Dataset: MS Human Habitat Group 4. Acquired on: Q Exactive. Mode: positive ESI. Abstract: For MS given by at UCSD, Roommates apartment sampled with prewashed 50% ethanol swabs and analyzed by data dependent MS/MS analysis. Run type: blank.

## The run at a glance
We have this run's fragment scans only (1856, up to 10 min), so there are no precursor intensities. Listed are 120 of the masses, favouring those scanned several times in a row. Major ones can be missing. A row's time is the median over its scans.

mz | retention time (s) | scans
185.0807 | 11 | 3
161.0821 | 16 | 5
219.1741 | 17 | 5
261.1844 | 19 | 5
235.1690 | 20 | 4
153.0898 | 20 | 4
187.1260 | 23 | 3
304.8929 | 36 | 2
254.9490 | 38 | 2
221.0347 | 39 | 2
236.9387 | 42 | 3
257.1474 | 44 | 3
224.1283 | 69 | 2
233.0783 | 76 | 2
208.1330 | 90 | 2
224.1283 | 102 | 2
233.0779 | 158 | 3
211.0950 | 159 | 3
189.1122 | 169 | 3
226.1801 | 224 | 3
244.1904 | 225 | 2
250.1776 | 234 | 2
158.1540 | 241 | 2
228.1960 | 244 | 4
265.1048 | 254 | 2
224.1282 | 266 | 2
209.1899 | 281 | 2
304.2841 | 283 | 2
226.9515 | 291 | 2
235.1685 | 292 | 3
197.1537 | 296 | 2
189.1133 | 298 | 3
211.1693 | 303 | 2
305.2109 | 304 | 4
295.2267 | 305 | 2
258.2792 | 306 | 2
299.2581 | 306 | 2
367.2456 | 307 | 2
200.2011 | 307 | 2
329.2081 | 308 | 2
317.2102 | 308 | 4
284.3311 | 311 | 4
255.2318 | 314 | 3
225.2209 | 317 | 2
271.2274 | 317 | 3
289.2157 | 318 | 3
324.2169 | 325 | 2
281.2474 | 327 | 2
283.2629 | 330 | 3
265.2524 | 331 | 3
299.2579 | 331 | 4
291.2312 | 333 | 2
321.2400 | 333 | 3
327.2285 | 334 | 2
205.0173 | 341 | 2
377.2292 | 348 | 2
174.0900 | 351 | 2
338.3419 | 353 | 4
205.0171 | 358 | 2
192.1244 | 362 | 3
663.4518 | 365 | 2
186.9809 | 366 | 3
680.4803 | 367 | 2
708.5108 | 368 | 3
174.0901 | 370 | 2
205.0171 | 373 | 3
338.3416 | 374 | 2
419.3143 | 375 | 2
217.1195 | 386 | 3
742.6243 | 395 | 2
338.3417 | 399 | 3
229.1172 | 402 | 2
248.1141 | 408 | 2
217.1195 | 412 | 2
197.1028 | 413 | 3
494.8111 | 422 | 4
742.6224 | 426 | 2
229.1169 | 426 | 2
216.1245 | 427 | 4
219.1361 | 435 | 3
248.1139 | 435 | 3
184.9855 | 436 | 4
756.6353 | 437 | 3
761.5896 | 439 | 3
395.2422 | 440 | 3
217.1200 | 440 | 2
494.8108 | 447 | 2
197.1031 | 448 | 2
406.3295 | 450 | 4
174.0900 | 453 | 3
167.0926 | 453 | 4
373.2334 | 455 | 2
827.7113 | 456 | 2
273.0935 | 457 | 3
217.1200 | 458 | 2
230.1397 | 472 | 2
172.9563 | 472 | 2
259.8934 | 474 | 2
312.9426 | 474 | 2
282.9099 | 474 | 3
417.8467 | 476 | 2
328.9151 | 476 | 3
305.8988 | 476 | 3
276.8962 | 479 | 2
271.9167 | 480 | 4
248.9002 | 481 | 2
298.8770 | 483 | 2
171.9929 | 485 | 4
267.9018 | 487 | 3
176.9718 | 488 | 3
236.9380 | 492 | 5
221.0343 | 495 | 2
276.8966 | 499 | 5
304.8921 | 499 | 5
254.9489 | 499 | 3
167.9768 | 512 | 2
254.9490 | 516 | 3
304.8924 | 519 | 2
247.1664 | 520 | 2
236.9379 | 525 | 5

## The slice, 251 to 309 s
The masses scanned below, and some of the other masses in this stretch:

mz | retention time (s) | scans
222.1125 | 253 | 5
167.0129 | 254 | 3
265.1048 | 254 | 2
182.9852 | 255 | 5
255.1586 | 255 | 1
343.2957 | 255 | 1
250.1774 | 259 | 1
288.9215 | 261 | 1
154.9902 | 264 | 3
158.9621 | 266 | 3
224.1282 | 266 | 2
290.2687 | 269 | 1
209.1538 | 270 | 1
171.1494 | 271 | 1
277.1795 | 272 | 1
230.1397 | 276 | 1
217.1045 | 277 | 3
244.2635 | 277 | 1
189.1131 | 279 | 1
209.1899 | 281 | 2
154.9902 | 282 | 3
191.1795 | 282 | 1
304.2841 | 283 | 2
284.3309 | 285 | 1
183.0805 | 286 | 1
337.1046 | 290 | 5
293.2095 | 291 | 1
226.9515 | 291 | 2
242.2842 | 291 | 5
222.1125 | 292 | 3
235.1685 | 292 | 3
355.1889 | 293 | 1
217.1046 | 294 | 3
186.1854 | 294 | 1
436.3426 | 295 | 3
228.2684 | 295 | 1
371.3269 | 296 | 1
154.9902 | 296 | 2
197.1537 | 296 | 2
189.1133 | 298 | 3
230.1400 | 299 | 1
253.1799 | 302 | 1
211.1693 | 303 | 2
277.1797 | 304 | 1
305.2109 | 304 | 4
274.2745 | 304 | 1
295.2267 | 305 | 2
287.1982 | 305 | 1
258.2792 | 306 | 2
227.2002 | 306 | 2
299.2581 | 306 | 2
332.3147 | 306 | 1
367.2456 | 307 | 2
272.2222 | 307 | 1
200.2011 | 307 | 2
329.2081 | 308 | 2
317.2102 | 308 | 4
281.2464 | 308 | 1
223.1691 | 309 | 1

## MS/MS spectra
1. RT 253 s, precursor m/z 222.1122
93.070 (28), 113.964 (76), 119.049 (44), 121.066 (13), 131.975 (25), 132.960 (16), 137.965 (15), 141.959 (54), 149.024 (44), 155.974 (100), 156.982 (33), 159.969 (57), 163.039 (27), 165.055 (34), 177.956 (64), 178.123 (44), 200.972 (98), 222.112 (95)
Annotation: The ion is C12H16NO3+. A better scan would help confirm this. Much of the strong signal is not assigned to this ion.

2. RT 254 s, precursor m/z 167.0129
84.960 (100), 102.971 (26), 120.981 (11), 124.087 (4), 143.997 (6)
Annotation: Reads as inorganic or metal-containing ion.

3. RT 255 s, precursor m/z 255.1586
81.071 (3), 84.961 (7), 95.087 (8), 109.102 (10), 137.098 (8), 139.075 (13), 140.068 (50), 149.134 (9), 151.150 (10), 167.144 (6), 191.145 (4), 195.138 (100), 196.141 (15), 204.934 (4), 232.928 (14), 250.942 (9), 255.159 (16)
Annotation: Ion C14H23O4+, likely [M+H]+ of C14H22O4; structure open.
Annotated peaks: 95.087 = C7H11+; 109.102 = C8H13+; 139.075 = C8H11O2+; 167.144 = C11H19O+ (C3H4O3 lost); 195.138 = C12H19O2+ (C2H4O2 lost); 255.159 = precursor

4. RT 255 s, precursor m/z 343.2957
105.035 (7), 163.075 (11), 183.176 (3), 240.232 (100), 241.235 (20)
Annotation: The ion is C19H39N2O3+.

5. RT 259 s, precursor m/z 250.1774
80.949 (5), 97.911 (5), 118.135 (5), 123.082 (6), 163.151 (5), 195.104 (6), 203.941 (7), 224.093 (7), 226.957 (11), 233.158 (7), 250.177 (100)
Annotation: Reads as inorganic or metal-containing ion. A better scan would help confirm this.

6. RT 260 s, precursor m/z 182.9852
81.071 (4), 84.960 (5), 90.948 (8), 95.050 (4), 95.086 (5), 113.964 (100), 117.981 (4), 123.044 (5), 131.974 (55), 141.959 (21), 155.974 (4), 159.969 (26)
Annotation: Reads as inorganic or metal-containing ion.

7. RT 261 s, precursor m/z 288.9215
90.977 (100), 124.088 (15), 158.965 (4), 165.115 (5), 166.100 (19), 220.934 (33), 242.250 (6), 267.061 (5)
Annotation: Reads as inorganic or metal-containing ion.

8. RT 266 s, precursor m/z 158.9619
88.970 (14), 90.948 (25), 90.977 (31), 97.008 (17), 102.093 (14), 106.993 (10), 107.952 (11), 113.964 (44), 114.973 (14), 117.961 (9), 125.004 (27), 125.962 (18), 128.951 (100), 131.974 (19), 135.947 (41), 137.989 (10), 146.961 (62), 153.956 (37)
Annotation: Reads as salt cluster ion.

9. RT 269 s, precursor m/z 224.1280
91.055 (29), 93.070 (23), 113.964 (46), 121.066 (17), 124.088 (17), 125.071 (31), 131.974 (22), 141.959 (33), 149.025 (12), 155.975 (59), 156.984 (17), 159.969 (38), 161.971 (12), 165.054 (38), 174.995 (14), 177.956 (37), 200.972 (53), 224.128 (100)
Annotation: Ion formula probably C12H18NO3+. A better scan would help confirm this. Much of the strong signal is not assigned to this ion.

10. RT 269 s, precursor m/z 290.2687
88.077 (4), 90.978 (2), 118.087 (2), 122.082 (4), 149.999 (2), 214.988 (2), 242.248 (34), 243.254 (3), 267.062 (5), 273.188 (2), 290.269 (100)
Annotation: Ion C16H36NO3+, likely [M+H]+ of C16H35NO3; structure open.
Annotated peaks: 88.077 = C4H10NO+; 118.087 = C5H12NO2+; 122.082 = C4H12NO3+; 242.248 = C15H32NO+ (CH4O2 lost); 290.269 = precursor
Possible structures for C16H35NO3 [M+H]+ (probability): N,N-bis(2-hydroxyethyl)dodecan-1-amine oxide, CCCCCCCCCCCC[N+]([O-])(CCO)CCO: 0.46; other: 0.54

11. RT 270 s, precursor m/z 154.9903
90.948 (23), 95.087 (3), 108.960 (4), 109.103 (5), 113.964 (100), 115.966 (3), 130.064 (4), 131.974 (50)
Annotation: Probably not a sample metabolite as such: iron adduct ion, FeC4H7N2O+.

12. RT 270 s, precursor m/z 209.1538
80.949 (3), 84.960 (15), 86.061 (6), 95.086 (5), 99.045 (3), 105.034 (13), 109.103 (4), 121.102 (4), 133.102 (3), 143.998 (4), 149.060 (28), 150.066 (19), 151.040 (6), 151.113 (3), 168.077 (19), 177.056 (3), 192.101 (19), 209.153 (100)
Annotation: Ion formula probably C13H21O2+. A better scan would help confirm this.

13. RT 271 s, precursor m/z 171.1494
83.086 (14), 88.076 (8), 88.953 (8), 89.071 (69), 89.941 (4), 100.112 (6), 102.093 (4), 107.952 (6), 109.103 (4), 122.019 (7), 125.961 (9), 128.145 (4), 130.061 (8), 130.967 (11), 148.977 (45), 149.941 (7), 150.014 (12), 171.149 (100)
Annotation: Ion C9H19N2O+, likely [M+H]+ of C9H18N2O; structure open.

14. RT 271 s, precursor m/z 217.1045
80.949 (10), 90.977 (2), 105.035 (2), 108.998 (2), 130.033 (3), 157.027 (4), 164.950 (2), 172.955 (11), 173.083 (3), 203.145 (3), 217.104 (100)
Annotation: Reads as inorganic or metal-containing ion.

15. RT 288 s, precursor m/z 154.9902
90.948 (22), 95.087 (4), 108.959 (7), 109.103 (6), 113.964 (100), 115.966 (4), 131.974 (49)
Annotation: Probably not a sample metabolite as such: iron adduct ion, FeC4H7N2O+.

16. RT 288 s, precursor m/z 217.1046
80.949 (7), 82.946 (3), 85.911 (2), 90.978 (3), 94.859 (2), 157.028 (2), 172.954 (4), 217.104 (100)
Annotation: Reads as inorganic or metal-containing ion.

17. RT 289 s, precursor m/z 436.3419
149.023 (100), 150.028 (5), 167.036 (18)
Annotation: Ion C26H46NO4+, likely [M+NH4]+ of C26H42O4; structure open.
Annotated peaks: 149.023 = C8H5O3+
Possible structures for C26H42O4 [M+NH4]+ (probability): Dinonyl phthalate, CCCCCCCCCOC(=O)c1ccccc1C(=O)OCCCCCCCCC: 0.10; dinonan-2-yl benzene-1,3-dicarboxylate, CCCCCCCC(C)OC(=O)c1cccc(C(=O)OC(C)CCCCCCC)c1: 0.03; Di(2,6-dimethyl-4-heptyl) phthalate, CC(C)CC(CC(C)C)OC(=O)c1ccccc1C(=O)OC(CC(C)C)CC(C)C: 0.03; other: 0.84

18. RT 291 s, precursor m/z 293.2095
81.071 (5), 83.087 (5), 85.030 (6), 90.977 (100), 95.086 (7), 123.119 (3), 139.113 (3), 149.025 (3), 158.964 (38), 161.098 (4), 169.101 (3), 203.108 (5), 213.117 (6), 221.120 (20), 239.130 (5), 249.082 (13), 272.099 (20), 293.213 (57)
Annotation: Ion formula probably C18H29O3+. A better scan would help confirm this. Much of the strong signal is not assigned to this ion.

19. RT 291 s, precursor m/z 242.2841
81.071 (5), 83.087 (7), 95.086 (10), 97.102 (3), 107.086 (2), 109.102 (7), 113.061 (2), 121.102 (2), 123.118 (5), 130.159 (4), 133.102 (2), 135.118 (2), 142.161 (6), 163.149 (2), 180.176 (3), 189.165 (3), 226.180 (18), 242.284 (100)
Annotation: Ion formula probably C16H36N+.

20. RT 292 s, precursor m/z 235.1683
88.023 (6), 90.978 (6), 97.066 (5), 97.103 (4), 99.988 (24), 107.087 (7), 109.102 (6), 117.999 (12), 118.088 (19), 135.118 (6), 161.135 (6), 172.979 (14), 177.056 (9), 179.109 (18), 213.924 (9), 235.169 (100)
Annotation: Ion formula probably C15H23O2+. A better scan would help confirm this.

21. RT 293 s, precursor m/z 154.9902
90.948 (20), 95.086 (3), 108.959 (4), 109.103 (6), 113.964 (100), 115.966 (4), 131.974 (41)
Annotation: Probably not a sample metabolite as such: iron adduct ion, FeC4H7N2O+.

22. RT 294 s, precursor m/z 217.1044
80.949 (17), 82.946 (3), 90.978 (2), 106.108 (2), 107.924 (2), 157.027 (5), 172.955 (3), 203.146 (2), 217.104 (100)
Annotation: Reads as inorganic or metal-containing ion.

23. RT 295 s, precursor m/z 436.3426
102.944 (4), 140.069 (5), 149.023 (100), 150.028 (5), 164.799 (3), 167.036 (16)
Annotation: Ion formula probably C26H46NO4+. A better scan would help confirm this.
Annotated peaks: 149.023 = C8H5O3+
Possible structures for C26H42O4 [M+NH4]+ (probability): Dinonyl phthalate, CCCCCCCCCOC(=O)c1ccccc1C(=O)OCCCCCCCCC: 0.14; 2-octadecoxycarbonylbenzoic acid, CCCCCCCCCCCCCCCCCCOC(=O)c1ccccc1C(=O)O: 0.08; Octyl decyl phthalate, CCCCCCCCCCOC(=O)c1ccccc1C(=O)OCCCCCCCC: 0.06; bis(2-ethylheptyl) benzene-1,2-dicarboxylate, CCCCCC(CC)COC(=O)c1ccccc1C(=O)OCC(CC)CCCCC: 0.04; 2-(11-methylheptadecoxycarbonyl)benzoic acid, CCCCCCC(C)CCCCCCCCCCOC(=O)c1ccccc1C(=O)O: 0.03; other: 0.65

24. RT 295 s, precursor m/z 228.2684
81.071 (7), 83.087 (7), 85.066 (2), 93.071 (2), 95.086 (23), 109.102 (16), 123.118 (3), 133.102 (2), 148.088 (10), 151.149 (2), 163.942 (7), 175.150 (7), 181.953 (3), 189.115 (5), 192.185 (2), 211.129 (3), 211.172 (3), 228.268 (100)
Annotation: Ion formula probably C15H34N+. A better scan would help confirm this.

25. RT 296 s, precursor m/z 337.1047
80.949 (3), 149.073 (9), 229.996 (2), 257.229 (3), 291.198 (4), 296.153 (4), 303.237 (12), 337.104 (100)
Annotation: Ion formula probably C18H18NaO5+. Another ion of the same compound would help confirm this.

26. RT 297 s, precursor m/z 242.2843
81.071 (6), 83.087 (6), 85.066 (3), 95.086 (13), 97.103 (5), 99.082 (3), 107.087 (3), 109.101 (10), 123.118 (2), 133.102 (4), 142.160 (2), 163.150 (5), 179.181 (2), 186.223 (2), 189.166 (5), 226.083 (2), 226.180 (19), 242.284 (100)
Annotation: Ion formula probably C16H36N+.

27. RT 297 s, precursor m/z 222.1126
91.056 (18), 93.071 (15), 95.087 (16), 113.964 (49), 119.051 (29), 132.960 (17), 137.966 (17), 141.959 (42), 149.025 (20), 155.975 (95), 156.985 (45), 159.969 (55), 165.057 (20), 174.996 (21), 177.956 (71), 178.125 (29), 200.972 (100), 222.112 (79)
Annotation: Ion formula probably C12H16NO3+. This spectrum alone may not be enough to confirm it. Much of the strong signal is not assigned to this ion.

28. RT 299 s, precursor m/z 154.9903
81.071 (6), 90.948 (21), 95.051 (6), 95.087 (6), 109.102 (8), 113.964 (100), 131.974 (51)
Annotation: Probably not a sample metabolite as such: iron adduct ion, FeC4H7N2O+.

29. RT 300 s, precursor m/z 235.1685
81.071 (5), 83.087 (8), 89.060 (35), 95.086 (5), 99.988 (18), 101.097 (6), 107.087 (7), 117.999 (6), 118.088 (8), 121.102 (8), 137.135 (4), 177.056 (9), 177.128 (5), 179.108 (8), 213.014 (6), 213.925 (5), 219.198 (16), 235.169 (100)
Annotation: Ion formula probably C15H23O2+.
Annotated peaks: 81.071 = C6H9+; 83.087 = C6H11+; 95.086 = C7H11+; 101.097 = C6H13O+; 107.087 = C8H11+; 121.102 = C9H13+; 177.128 = C12H17O+ (C3H6O lost); 179.108 = C11H15O2+ (C4H8 lost); 235.169 = precursor

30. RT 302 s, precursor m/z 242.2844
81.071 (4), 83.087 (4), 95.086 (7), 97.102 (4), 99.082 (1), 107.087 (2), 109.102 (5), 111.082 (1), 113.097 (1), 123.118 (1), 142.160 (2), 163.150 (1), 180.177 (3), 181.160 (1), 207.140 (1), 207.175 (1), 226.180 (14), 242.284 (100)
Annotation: Ion formula probably C16H36N+.

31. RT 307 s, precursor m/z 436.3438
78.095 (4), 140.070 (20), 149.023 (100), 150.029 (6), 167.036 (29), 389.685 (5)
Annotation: Ion formula probably C26H46NO4+.
Annotated peaks: 149.023 = C8H5O3+

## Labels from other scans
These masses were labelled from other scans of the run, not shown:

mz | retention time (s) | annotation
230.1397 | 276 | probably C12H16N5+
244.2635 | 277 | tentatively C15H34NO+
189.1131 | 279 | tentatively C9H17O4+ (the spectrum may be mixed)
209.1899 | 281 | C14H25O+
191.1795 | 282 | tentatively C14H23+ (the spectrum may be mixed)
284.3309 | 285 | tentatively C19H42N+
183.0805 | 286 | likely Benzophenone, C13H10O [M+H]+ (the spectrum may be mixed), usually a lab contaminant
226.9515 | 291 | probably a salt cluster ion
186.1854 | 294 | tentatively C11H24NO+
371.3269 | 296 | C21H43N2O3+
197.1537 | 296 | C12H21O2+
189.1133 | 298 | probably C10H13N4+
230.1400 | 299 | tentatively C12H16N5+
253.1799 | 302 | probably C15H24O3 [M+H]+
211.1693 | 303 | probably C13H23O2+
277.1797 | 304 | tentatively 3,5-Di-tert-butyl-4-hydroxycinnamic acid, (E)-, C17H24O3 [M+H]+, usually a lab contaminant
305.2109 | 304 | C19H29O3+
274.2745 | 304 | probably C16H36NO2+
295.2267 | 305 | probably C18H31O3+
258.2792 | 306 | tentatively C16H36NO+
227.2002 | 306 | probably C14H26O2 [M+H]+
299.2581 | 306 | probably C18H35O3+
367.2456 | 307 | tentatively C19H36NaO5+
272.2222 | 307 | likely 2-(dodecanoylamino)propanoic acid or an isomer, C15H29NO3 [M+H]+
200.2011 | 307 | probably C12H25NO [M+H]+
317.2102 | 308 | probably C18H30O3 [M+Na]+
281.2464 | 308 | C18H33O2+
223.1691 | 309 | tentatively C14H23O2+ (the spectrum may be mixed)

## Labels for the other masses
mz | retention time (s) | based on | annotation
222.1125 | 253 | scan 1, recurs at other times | probably C12H16NO3+ (the spectrum may be mixed) (perhaps background, or a peak's tail)
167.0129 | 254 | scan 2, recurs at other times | probably an inorganic or metal-containing ion (perhaps background, or a peak's tail)
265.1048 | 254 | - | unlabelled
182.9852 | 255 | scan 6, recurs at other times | probably an inorganic or metal-containing ion (perhaps background, or a peak's tail)
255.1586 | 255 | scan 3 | probably C14H22O4 [M+H]+
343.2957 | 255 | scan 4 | probably C19H39N2O3+
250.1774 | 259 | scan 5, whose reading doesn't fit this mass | unlabelled
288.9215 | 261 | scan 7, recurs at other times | probably an inorganic or metal-containing ion (perhaps background, or a peak's tail)
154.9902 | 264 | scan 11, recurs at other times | probably an iron adduct ion (perhaps background, or a peak's tail)
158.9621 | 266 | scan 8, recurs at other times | probably a salt cluster ion (perhaps background, or a peak's tail)
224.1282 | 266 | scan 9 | tentatively C12H18NO3+ (the spectrum may be mixed)
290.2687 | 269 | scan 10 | probably C16H35NO3 [M+H]+
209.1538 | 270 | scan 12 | tentatively C13H21O2+
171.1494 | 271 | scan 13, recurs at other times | probably C9H18N2O [M+H]+ (perhaps background, or a peak's tail)
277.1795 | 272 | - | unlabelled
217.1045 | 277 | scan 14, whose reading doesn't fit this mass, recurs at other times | unlabelled (perhaps background, or a peak's tail)
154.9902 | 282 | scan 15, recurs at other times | probably an iron adduct ion (perhaps background, or a peak's tail)
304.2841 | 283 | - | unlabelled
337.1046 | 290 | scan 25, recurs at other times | tentatively C18H18NaO5+ (perhaps background, or a peak's tail)
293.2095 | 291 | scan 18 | tentatively C18H29O3+ (the spectrum may be mixed)
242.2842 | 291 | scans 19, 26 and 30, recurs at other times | tentatively C16H36N+ (perhaps background, or a peak's tail)
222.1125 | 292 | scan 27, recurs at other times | tentatively C12H16NO3+ (the spectrum may be mixed) (perhaps background, or a peak's tail)
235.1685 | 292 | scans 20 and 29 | tentatively C15H23O2+
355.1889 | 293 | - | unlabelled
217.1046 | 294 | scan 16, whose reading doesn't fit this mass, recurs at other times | unlabelled (perhaps background, or a peak's tail)
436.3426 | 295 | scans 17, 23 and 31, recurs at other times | probably C26H42O4 [M+NH4]+ (perhaps background, or a peak's tail)
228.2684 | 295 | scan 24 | tentatively C15H34N+
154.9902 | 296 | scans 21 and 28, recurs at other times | probably an iron adduct ion (perhaps background, or a peak's tail)
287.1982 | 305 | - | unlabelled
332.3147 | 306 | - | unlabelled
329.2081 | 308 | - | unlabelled